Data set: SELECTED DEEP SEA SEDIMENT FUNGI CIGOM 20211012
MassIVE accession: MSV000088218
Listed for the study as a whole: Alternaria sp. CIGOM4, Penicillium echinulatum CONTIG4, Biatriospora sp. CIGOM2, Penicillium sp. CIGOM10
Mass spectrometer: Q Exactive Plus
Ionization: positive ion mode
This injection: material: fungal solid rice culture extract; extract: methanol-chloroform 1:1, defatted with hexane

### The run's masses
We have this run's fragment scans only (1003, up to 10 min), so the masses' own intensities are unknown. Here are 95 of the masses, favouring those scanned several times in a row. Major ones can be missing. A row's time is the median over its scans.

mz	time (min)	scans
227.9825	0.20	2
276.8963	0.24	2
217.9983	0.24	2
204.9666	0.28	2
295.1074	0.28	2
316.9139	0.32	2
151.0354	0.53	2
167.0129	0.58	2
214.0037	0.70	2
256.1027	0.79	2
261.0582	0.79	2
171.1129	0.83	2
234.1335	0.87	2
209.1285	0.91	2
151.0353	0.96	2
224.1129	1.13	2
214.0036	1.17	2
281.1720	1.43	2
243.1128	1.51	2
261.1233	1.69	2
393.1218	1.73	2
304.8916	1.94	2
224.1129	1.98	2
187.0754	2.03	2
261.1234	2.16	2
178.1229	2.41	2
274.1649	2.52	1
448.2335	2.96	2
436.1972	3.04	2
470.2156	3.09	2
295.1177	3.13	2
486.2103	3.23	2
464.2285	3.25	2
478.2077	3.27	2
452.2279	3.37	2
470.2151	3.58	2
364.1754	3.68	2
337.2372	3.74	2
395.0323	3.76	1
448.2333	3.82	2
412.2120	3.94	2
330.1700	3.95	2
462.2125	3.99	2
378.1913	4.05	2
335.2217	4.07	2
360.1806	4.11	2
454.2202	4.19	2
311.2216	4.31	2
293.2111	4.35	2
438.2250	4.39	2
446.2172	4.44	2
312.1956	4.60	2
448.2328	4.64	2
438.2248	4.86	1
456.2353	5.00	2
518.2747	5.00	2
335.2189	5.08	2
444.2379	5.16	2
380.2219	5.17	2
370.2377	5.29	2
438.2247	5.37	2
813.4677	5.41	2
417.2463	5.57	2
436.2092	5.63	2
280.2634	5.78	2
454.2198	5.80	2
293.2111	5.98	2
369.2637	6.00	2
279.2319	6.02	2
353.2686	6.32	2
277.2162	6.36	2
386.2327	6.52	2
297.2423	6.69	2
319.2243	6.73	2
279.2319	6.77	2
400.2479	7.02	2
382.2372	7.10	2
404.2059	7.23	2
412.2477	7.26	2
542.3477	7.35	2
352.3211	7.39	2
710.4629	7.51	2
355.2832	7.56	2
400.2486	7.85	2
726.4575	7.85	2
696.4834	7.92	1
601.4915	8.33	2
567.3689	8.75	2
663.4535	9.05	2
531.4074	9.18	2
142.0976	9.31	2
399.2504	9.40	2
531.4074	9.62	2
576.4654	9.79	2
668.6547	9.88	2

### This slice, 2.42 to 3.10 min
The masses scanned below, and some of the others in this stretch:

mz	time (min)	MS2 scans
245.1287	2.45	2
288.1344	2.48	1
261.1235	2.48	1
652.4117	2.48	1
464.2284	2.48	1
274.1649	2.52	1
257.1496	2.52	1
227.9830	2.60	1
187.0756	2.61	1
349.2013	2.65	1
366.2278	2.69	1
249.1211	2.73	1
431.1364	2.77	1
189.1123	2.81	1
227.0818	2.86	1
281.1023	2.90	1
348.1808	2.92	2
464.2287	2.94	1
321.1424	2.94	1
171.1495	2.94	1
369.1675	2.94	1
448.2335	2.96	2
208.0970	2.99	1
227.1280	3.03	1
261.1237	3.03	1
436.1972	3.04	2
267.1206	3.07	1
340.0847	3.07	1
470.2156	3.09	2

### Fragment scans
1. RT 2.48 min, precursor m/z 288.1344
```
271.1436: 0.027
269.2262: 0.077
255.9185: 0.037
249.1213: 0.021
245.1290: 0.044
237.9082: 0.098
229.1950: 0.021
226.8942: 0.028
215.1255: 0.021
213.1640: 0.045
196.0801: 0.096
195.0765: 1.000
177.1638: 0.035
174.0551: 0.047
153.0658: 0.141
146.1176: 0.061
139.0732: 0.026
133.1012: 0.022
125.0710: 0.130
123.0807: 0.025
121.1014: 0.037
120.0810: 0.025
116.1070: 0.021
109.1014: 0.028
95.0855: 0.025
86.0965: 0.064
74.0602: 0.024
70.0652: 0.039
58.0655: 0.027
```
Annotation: Ranked ion formulas (unconfirmed): C15H18N3O3+ 0.55. Top candidate: [M+H]+ of C15H17N3O3. Assuming C15H18N3O3+: assigned product ions: 245.1290 C14H17N2O2+, 195.0765 C9H11N2O3+, 174.0551 C10H8NO2+, 153.0658 C7H9N2O2+, 125.0710 C6H9N2O+, 86.0965 C5H12N+.

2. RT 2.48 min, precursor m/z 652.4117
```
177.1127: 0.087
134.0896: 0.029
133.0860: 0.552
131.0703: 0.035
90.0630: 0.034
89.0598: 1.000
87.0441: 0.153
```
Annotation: Level 3: C28H58O15 | [M+NH4]+ | HO-PEG14-OH or isomer | OCCOCCOCCOCCOCCOCCOCCOCCOCCOCCOCCOCCOCCOCCO.
Assigned peaks: 87.0441 = C4H7O2+ | 89.0598 = C4H9O2+ | 131.0703 = C6H11O3+ | 133.0860 = C6H13O3+ | 177.1127 = C8H17O4+

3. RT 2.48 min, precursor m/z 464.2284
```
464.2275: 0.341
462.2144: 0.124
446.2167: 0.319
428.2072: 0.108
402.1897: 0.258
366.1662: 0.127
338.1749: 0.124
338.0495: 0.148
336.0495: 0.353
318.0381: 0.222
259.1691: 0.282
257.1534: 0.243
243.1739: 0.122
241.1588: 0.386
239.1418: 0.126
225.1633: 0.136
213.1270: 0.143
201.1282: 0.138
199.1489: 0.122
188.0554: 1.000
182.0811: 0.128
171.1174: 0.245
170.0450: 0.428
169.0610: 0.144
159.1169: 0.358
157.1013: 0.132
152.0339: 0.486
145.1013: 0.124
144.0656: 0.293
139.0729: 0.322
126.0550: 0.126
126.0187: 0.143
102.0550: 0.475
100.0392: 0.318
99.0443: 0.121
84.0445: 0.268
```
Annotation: Ion formula C24H34NO8+; adduct and structure open. Estimated probability 0.91.
Assigned peaks: 99.0443 = C5H7O2+ | 145.1013 = C11H13+ | 152.0339 = C7H6NO3+ | 157.1013 = C12H13+ | 170.0450 = C7H8NO4+ | 171.1174 = C13H15+ | 182.0811 = C9H12NO3+ | 188.0554 = C7H10NO5+ | 199.1489 = C15H19+ | 201.1282 = C14H17O+ | 213.1270 = C15H17O+ | 225.1633 = C17H21+ | 241.1588 = C17H21O+ | 243.1739 = C17H23O+ | 257.1534 = C17H21O2+ | 259.1691 = C17H23O2+ | 338.1749 = C21H24NO3+ | 428.2072 = C24H30NO6+ loss of 2 H2O | 446.2167 = C24H32NO7+ loss of H2O | 464.2275 = C24H34NO8+ precursor

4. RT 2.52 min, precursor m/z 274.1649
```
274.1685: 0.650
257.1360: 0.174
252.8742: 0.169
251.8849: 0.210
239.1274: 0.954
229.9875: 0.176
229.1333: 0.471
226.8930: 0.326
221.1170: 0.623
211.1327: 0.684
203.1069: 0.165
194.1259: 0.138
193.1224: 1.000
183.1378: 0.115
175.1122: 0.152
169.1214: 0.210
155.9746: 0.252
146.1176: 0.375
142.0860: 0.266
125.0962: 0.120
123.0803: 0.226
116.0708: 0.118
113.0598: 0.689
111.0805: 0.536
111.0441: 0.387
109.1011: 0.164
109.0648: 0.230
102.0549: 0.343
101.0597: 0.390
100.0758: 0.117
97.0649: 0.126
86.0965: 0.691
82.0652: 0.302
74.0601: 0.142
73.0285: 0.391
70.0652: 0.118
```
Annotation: Ion formula C13H24NO5+; adduct and structure open. Estimated probability 0.98.
Assigned peaks: 73.0285 = C3H5O2+ | 97.0649 = C6H9O+ | 101.0597 = C5H9O2+ | 109.0648 = C7H9O+ | 109.1011 = C8H13+ | 111.0441 = C6H7O2+ | 111.0805 = C7H11O+ | 113.0598 = C6H9O2+ | 123.0803 = C8H11O+ | 125.0962 = C8H13O+ | 175.1122 = C12H15O+ | 183.1378 = C11H19O2+ loss of C2H5NO3 | 193.1224 = C12H17O2+ | 203.1069 = C13H15O2+ | 211.1327 = C12H19O3+ loss of CH5NO2 | 221.1170 = C13H17O3+ loss of 2 H2O + NH3 | 239.1274 = C13H19O4+ loss of H2O + NH3

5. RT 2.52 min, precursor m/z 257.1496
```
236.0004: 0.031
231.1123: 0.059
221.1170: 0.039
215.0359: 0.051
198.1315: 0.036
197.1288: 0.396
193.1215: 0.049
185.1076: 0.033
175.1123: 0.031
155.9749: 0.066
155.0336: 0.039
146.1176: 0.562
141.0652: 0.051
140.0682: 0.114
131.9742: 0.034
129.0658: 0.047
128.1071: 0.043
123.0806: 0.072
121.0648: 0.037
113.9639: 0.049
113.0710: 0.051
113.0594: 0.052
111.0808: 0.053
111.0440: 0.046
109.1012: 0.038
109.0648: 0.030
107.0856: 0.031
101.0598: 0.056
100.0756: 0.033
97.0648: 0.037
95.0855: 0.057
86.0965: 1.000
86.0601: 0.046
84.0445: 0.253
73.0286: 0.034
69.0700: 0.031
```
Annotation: Likely formula C12H20N2O4 ([M+H]+, ion C12H21N2O4+). Estimated probability 0.77.
Assigned peaks: 84.0445 = C4H6NO+ | 86.0601 = C4H8NO+ | 86.0965 = C5H12N+ | 95.0855 = C7H11+ | 101.0598 = C5H9O2+ | 111.0440 = C6H7O2+ | 111.0808 = C7H11O+ | 113.0594 = C6H9O2+ | 113.0710 = C5H9N2O+ | 123.0806 = C8H11O+ | 128.1071 = C7H14NO+ | 129.0658 = C5H9N2O2+ | 141.0652 = C6H9N2O2+ | 146.1176 = C7H16NO2+ | 197.1288 = C10H17N2O2+ loss of C2H4O2

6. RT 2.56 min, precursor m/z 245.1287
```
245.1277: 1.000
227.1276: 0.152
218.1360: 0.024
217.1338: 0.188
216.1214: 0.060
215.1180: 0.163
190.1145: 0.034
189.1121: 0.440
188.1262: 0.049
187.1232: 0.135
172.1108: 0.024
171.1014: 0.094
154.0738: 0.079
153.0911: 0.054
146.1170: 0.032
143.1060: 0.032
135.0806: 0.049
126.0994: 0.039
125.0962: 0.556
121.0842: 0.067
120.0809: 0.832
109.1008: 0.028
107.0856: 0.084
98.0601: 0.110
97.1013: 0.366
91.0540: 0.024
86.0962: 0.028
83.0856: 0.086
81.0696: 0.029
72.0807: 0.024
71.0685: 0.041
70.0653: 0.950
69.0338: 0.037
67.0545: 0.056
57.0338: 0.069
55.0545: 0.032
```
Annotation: Likely cyclo(L-Phe-D-Pro), O=C1NC(Cc2ccccc2)C(=O)N2CCCC12 or a close isomer (C14H16N2O2, [M+H]+). Estimated probability 0.74.
Candidates for C14H16N2O2 [M+H]+, with the chance of each: cyclo(L-Phe-D-Pro), O=C1NC(Cc2ccccc2)C(=O)N2CCCC12 0.48 | O=C1NC(=O)C(Cc2ccccc2)N2CCCC12 0.03 | none of these 0.49
Assigned peaks: 57.0338 = C3H5O+ | 67.0545 = C5H7+ | 70.0653 = C4H8N+ | 83.0856 = C6H11+ | 97.1013 = C7H13+ | 98.0601 = C5H8NO+ | 107.0856 = C8H11+ | 120.0809 = C8H10N+ | 125.0962 = C8H13O+ | 135.0806 = C9H11O+ | 153.0911 = C9H13O2+ loss of C5H4N2 | 187.1232 = C12H15N2+ loss of C2H2O2 | 215.1180 = C13H15N2O+ loss of CH2O | 217.1338 = C13H17N2O+ loss of CO | 245.1277 = C14H17N2O2+ precursor

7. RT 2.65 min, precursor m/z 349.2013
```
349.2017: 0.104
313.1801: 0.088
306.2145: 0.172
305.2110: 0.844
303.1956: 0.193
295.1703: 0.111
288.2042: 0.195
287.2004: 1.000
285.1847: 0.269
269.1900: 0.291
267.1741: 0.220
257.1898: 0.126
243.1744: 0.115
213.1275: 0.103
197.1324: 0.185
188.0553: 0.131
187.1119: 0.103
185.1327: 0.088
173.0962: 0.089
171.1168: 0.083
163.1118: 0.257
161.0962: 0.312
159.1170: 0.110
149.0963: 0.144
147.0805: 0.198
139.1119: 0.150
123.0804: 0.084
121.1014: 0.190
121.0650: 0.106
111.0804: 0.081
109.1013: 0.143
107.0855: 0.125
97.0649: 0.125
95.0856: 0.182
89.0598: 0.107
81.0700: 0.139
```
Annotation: Ion formula C20H29O5+; adduct and structure open. Estimated probability 1.00.
Assigned peaks: 81.0700 = C6H9+ | 95.0856 = C7H11+ | 97.0649 = C6H9O+ | 107.0855 = C8H11+ | 109.1013 = C8H13+ | 111.0804 = C7H11O+ | 121.0650 = C8H9O+ | 121.1014 = C9H13+ | 123.0804 = C8H11O+ | 139.1119 = C9H15O+ | 147.0805 = C10H11O+ | 149.0963 = C10H13O+ | 161.0962 = C11H13O+ | 163.1118 = C11H15O+ | 171.1168 = C13H15+ | 173.0962 = C12H13O+ | 185.1327 = C14H17+ | 187.1119 = C13H15O+ | 197.1324 = C15H17+ | 213.1275 = C15H17O+ | 243.1744 = C17H23O+ | 257.1898 = C18H25O+ loss of C2H4O4 | 267.1741 = C19H23O+ | 269.1900 = C19H25O+ loss of CH4O4 | 285.1847 = C19H25O2+ loss of CH2O2 + H2O | 287.2004 = C19H27O2+ loss of CH2O3 | 295.1703 = C20H23O2+ loss of 3 H2O | 303.1956 = C19H27O3+ loss of CH2O2 | 305.2110 = C19H29O3+ loss of CO2 | 313.1801 = C20H25O3+ loss of 2 H2O | 349.2017 = C20H29O5+ precursor

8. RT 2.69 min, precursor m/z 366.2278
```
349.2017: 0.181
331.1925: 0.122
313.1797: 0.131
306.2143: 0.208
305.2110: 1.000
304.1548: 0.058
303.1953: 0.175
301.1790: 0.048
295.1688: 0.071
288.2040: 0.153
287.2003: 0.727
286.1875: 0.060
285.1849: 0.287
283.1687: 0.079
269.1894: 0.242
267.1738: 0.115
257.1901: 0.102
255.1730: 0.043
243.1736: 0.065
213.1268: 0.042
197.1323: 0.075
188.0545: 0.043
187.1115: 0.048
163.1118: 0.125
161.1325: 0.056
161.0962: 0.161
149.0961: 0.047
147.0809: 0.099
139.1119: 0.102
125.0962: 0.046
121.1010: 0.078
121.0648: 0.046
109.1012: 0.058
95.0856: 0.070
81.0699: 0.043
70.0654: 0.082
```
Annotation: Ion formula C20H32NO5+; adduct and structure open. Estimated probability 1.00.
Assigned peaks: 81.0699 = C6H9+ | 95.0856 = C7H11+ | 109.1012 = C8H13+ | 121.0648 = C8H9O+ | 121.1010 = C9H13+ | 125.0962 = C8H13O+ | 139.1119 = C9H15O+ | 147.0809 = C10H11O+ | 149.0961 = C10H13O+ | 161.0962 = C11H13O+ | 163.1118 = C11H15O+ | 187.1115 = C13H15O+ | 197.1323 = C15H17+ | 243.1736 = C17H23O+ | 257.1901 = C18H25O+ | 267.1738 = C19H23O+ | 269.1894 = C19H25O+ | 283.1687 = C19H23O2+ | 285.1849 = C19H25O2+ | 287.2003 = C19H27O2+ loss of CH5NO3 | 295.1688 = C20H23O2+ | 301.1790 = C19H25O3+ | 303.1953 = C19H27O3+ loss of CH5NO2 | 304.1548 = C17H22NO4+ | 305.2110 = C19H29O3+ loss of CH3NO2 | 313.1797 = C20H25O3+ loss of 2 H2O + NH3 | 349.2017 = C20H29O5+ loss of NH3

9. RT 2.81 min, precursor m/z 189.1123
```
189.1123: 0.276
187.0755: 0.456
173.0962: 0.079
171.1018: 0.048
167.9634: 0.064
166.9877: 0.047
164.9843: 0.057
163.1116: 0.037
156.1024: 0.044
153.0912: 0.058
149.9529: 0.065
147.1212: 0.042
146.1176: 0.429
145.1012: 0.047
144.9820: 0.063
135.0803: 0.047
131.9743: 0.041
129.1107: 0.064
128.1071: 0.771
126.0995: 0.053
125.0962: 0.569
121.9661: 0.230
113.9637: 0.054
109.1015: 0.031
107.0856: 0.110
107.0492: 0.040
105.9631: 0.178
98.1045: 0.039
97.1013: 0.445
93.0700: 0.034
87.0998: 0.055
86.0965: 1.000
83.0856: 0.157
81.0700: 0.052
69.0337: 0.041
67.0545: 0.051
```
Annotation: Mass differences fit CH2O2 + H2O to 125.0962. By mass alone: 128.1071 C7H14NO+, 125.0962 C8H13O+, 97.1013 C7H13+, 86.0965 C5H12N+, 83.0856 C6H11+, 81.0700 C6H9+, 67.0545 C5H7+. Commonly read as 86.0965 (leucine or isoleucine immonium), though other structures fit.

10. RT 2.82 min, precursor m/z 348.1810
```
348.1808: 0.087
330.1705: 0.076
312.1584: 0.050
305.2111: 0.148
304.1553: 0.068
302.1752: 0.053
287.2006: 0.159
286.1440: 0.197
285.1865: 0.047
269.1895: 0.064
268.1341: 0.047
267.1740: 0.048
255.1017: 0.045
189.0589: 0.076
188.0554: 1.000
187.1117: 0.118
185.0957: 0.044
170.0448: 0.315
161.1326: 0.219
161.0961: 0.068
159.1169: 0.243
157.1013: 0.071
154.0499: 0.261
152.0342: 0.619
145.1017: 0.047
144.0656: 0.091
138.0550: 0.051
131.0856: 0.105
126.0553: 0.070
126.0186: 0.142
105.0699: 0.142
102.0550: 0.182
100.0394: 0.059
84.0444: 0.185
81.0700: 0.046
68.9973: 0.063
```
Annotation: Likely formula C19H25NO5 ([M+H]+, ion C19H26NO5+). Estimated probability 0.92.
Assigned peaks: 68.9973 = C3HO2+ | 81.0700 = C6H9+ | 84.0444 = C4H6NO+ | 100.0394 = C4H6NO2+ | 102.0550 = C4H8NO2+ | 105.0699 = C8H9+ | 126.0186 = C5H4NO3+ | 126.0553 = C6H8NO2+ | 131.0856 = C10H11+ | 138.0550 = C7H8NO2+ | 144.0656 = C6H10NO3+ | 145.1017 = C11H13+ | 152.0342 = C7H6NO3+ | 154.0499 = C7H8NO3+ | 157.1013 = C12H13+ | 161.0961 = C11H13O+ | 170.0448 = C7H8NO4+ | 185.0957 = C13H13O+ | 187.1117 = C13H15O+ | 188.0554 = C7H10NO5+ | 255.1017 = C16H15O3+ | 268.1341 = C17H18NO2+ | 286.1440 = C17H20NO3+ loss of C2H6O2 | 302.1752 = C18H24NO3+ loss of CH2O2 | 304.1553 = C17H22NO4+ loss of C2H4O | 330.1705 = C19H24NO4+ loss of H2O | 348.1808 = C19H26NO5+ precursor

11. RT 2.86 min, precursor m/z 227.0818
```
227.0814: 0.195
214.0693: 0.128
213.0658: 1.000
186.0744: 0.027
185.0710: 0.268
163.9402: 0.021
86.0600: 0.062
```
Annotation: Likely formula C13H10N2O2 ([M+H]+, ion C13H11N2O2+). Estimated probability 0.96.
Assigned peaks: 185.0710 = C11H9N2O+ loss of C2H2O | 213.0658 = C12H9N2O2+ loss of CH2 | 227.0814 = C13H11N2O2+ precursor

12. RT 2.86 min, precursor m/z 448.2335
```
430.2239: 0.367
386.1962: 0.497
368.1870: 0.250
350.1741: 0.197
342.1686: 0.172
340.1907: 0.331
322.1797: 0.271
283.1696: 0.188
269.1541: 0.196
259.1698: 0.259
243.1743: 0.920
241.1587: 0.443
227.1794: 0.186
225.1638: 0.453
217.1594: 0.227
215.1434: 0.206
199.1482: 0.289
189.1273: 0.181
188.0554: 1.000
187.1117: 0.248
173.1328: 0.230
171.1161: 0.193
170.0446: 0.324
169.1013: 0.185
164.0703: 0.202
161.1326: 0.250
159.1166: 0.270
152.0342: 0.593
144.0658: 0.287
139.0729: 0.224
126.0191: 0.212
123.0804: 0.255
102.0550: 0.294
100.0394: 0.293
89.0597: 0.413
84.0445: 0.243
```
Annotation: Likely formula C24H33NO7 ([M+H]+, ion C24H34NO7+). Estimated probability 0.93.
Assigned peaks: 84.0445 = C4H6NO+ | 100.0394 = C4H6NO2+ | 102.0550 = C4H8NO2+ | 123.0804 = C8H11O+ | 126.0191 = C5H4NO3+ | 144.0658 = C6H10NO3+ | 152.0342 = C7H6NO3+ | 164.0703 = C9H10NO2+ | 169.1013 = C13H13+ | 170.0446 = C7H8NO4+ | 171.1161 = C13H15+ | 173.1328 = C13H17+ | 187.1117 = C13H15O+ | 188.0554 = C7H10NO5+ | 189.1273 = C13H17O+ | 199.1482 = C15H19+ | 215.1434 = C15H19O+ | 217.1594 = C15H21O+ | 225.1638 = C17H21+ | 227.1794 = C17H23+ | 241.1587 = C17H21O+ | 243.1743 = C17H23O+ | 259.1698 = C17H23O2+ | 269.1541 = C18H21O2+ | 283.1696 = C19H23O2+ | 322.1797 = C21H24NO2+ | 340.1907 = C21H26NO3+ | 342.1686 = C17H26O7+• | 350.1741 = C22H24NO3+ | 368.1870 = C22H26NO4+ | 386.1962 = C22H28NO5+ loss of C2H6O2 | 430.2239 = C24H32NO6+ loss of H2O

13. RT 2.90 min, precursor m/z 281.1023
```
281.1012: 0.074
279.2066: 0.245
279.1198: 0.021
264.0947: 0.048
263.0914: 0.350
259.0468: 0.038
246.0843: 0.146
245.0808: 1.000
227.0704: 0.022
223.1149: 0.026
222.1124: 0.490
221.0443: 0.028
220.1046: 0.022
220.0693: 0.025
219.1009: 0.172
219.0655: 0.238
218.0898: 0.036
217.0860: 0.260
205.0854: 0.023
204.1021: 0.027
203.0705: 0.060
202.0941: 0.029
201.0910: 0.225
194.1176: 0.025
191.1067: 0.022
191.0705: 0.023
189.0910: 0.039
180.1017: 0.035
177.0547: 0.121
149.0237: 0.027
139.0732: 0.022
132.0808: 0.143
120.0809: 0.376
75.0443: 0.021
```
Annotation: Mass differences fit H2O to 263.0914, 2 H2O to 245.0808, CH2O2 + H2O to 217.0860. By mass alone: 132.0808 C9H10N+, 120.0809 C8H10N+. Commonly read as 120.0809 (phenylalanine immonium), though other structures fit.

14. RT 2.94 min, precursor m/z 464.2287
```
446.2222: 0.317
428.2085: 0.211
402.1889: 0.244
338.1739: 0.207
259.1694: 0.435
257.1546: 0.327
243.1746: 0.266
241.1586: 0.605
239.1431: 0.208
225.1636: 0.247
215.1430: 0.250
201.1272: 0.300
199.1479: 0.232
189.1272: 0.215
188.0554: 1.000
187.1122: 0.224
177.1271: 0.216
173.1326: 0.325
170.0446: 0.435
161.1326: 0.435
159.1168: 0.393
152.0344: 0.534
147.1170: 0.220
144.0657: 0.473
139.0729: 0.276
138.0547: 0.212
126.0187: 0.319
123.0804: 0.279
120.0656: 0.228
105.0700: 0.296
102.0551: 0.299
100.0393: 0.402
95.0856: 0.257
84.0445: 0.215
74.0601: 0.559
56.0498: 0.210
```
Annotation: Likely formula C24H33NO8 ([M+H]+, ion C24H34NO8+). Estimated probability 0.77.
Assigned peaks: 56.0498 = C3H6N+ | 74.0601 = C3H8NO+ | 84.0445 = C4H6NO+ | 95.0856 = C7H11+ | 100.0393 = C4H6NO2+ | 102.0551 = C4H8NO2+ | 105.0700 = C8H9+ | 120.0656 = C4H10NO3+ | 123.0804 = C8H11O+ | 126.0187 = C5H4NO3+ | 138.0547 = C7H8NO2+ | 144.0657 = C6H10NO3+ | 147.1170 = C11H15+ | 152.0344 = C7H6NO3+ | 170.0446 = C7H8NO4+ | 173.1326 = C13H17+ | 177.1271 = C12H17O+ | 187.1122 = C13H15O+ | 188.0554 = C7H10NO5+ | 189.1272 = C13H17O+ | 199.1479 = C15H19+ | 201.1272 = C14H17O+ | 215.1430 = C15H19O+ | 225.1636 = C17H21+ | 239.1431 = C17H19O+ | 241.1586 = C17H21O+ | 243.1746 = C17H23O+ | 257.1546 = C17H21O2+ | 259.1694 = C17H23O2+ | 428.2085 = C24H30NO6+ loss of 2 H2O

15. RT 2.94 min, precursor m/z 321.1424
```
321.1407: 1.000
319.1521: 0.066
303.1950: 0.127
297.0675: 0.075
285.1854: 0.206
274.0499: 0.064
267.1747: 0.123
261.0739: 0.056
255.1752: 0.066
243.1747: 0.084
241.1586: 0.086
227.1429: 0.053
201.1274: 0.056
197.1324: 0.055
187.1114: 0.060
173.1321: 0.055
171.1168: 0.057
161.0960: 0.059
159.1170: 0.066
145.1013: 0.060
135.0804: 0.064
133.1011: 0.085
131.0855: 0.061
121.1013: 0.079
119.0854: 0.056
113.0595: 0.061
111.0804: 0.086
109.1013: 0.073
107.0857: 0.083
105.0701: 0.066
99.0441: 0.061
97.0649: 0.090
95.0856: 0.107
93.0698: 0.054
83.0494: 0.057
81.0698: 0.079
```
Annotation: By mass alone: 135.0804 C9H11O+, 133.1011 C10H13+, 131.0855 C10H11+, 121.1013 C9H13+, 119.0854 C9H11+, 113.0595 C6H9O2+, 111.0804 C7H11O+, 109.1013 C8H13+, 107.0857 C8H11+, 105.0701 C8H9+, 99.0441 C5H7O2+, 97.0649 C6H9O+, 95.0856 C7H11+, 93.0698 C7H9+, 83.0494 C5H7O+, 81.0698 C6H9+.

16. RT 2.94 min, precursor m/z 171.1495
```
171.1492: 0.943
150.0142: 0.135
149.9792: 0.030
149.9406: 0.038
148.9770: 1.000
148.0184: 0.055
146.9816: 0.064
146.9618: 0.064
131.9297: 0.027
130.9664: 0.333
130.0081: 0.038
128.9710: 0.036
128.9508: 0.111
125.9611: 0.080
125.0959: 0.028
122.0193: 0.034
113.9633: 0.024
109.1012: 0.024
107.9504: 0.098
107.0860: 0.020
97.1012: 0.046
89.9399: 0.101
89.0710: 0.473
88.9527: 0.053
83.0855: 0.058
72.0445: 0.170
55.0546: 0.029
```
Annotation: Tentative composition C9H19N2O+. Some main peaks are unassigned, so the spectrum may be mixed.

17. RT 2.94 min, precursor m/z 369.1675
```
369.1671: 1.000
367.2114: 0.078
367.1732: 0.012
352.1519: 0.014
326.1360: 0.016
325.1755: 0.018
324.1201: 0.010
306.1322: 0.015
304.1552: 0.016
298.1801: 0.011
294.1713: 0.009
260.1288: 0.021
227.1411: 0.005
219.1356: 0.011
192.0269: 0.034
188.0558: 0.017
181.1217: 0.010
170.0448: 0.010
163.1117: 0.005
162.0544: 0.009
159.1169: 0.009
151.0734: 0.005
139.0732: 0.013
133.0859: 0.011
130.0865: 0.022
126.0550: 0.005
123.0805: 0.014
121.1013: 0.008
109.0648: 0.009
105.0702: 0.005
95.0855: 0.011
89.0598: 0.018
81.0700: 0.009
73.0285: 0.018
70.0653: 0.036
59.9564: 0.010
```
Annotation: By mass alone: 170.0448 C7H8NO4+, 163.1117 C11H15O+, 133.0859 C6H13O3+, 130.0865 C6H12NO2+, 126.0550 C6H8NO2+, 123.0805 C8H11O+, 121.1013 C9H13+, 109.0648 C7H9O+, 105.0702 C8H9+, 95.0855 C7H11+, 89.0598 C4H9O2+, 81.0700 C6H9+, 73.0285 C3H5O2+, 70.0653 C4H8N+. Commonly read as 89.0598 (polyethylene glycol unit), 70.0653 (proline immonium), though other structures fit.

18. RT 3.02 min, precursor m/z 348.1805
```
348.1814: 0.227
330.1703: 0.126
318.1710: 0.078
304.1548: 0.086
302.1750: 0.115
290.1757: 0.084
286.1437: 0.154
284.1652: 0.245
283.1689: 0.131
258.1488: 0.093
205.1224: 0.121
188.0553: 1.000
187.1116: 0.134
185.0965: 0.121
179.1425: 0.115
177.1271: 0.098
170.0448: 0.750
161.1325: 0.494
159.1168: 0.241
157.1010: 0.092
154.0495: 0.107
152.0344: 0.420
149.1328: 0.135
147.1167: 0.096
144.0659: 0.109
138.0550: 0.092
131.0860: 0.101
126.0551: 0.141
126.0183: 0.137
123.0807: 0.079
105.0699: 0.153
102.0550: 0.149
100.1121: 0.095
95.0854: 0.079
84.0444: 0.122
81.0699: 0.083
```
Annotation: Likely formula C19H25NO5 ([M+H]+, ion C19H26NO5+). Estimated probability 0.92.
Assigned peaks: 81.0699 = C6H9+ | 84.0444 = C4H6NO+ | 95.0854 = C7H11+ | 100.1121 = C6H14N+ | 102.0550 = C4H8NO2+ | 105.0699 = C8H9+ | 123.0807 = C8H11O+ | 126.0183 = C5H4NO3+ | 126.0551 = C6H8NO2+ | 131.0860 = C10H11+ | 138.0550 = C7H8NO2+ | 144.0659 = C6H10NO3+ | 147.1167 = C11H15+ | 149.1328 = C11H17+ | 152.0344 = C7H6NO3+ | 154.0495 = C7H8NO3+ | 157.1010 = C12H13+ | 170.0448 = C7H8NO4+ | 177.1271 = C12H17O+ | 179.1425 = C12H19O+ | 185.0965 = C13H13O+ | 187.1116 = C13H15O+ | 188.0553 = C7H10NO5+ | 205.1224 = C13H17O2+ | 258.1488 = C16H20NO2+ loss of C3H6O3 | 284.1652 = C18H22NO2+ loss of CH2O2 + H2O | 286.1437 = C17H20NO3+ loss of C2H6O2 | 290.1757 = C17H24NO3+ loss of C2H2O2 | 302.1750 = C18H24NO3+ loss of CH2O2 | 304.1548 = C17H22NO4+ loss of C2H4O | 318.1710 = C18H24NO4+ loss of CH2O | 330.1703 = C19H24NO4+ loss of H2O | 348.1814 = C19H26NO5+ precursor

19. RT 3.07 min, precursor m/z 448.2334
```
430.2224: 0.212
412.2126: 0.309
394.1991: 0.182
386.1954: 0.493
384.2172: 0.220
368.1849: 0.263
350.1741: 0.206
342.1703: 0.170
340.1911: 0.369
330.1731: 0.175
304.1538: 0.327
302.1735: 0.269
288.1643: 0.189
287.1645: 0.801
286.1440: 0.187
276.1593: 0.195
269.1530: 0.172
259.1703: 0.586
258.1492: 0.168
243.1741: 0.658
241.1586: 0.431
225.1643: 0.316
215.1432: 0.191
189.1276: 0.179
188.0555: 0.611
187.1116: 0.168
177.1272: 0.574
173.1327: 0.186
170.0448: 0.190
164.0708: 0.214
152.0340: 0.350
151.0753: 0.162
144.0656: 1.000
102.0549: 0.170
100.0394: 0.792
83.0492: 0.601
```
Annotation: Likely formula C24H33NO7 ([M+H]+, ion C24H34NO7+). Estimated probability 0.91.
Assigned peaks: 83.0492 = C5H7O+ | 100.0394 = C4H6NO2+ | 102.0549 = C4H8NO2+ | 144.0656 = C6H10NO3+ | 151.0753 = C9H11O2+ | 152.0340 = C7H6NO3+ | 164.0708 = C9H10NO2+ | 170.0448 = C7H8NO4+ | 173.1327 = C13H17+ | 177.1272 = C12H17O+ | 187.1116 = C13H15O+ | 188.0555 = C7H10NO5+ | 189.1276 = C13H17O+ | 215.1432 = C15H19O+ | 225.1643 = C17H21+ | 241.1586 = C17H21O+ | 243.1741 = C17H23O+ | 258.1492 = C16H20NO2+ | 259.1703 = C17H23O2+ | 269.1530 = C18H21O2+ | 276.1593 = C16H22NO3+ | 286.1440 = C17H20NO3+ | 287.1645 = C18H23O3+ | 304.1538 = C17H22NO4+ | 340.1911 = C21H26NO3+ | 342.1703 = C20H24NO4+ | 350.1741 = C22H24NO3+ | 368.1849 = C22H26NO4+ | 384.2172 = C23H30NO4+ loss of CH2O2 + H2O | 386.1954 = C22H28NO5+ loss of C2H6O2 | 394.1991 = C21H30O7+• | 412.2126 = C24H30NO5+ loss of 2 H2O | 430.2224 = C24H32NO6+ loss of H2O

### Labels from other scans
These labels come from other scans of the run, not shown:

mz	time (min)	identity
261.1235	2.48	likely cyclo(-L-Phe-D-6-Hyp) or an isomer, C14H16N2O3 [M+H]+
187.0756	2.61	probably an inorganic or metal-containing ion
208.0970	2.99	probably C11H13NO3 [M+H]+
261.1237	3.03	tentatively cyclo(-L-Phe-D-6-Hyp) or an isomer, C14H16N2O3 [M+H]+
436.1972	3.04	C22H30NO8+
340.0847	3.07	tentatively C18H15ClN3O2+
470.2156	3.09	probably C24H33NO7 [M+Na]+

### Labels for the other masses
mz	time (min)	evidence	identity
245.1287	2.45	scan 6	likely cyclo(L-Phe-D-Pro) or an isomer, C14H16N2O2 [M+H]+
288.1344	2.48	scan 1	unlabelled
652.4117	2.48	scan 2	tentatively HO-PEG14-OH or an isomer, C28H58O15 [M+NH4]+, usually a lab contaminant
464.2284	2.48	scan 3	C24H34NO8+
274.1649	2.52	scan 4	C13H24NO5+
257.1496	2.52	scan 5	probably C12H20N2O4 [M+H]+
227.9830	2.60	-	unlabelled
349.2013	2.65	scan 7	C20H29O5+
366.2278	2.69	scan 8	C20H32NO5+
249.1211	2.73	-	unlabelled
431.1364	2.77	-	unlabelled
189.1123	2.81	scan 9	unlabelled
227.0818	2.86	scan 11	probably C13H10N2O2 [M+H]+
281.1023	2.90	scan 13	unlabelled
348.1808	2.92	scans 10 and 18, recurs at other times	probably C19H25NO5 [M+H]+ (perhaps background, or a peak's tail)
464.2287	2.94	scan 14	probably C24H33NO8 [M+H]+
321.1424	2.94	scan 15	unlabelled
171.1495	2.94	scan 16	tentatively C9H19N2O+ (the spectrum may be mixed)
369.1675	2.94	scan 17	unlabelled
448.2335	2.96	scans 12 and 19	probably C24H33NO7 [M+H]+
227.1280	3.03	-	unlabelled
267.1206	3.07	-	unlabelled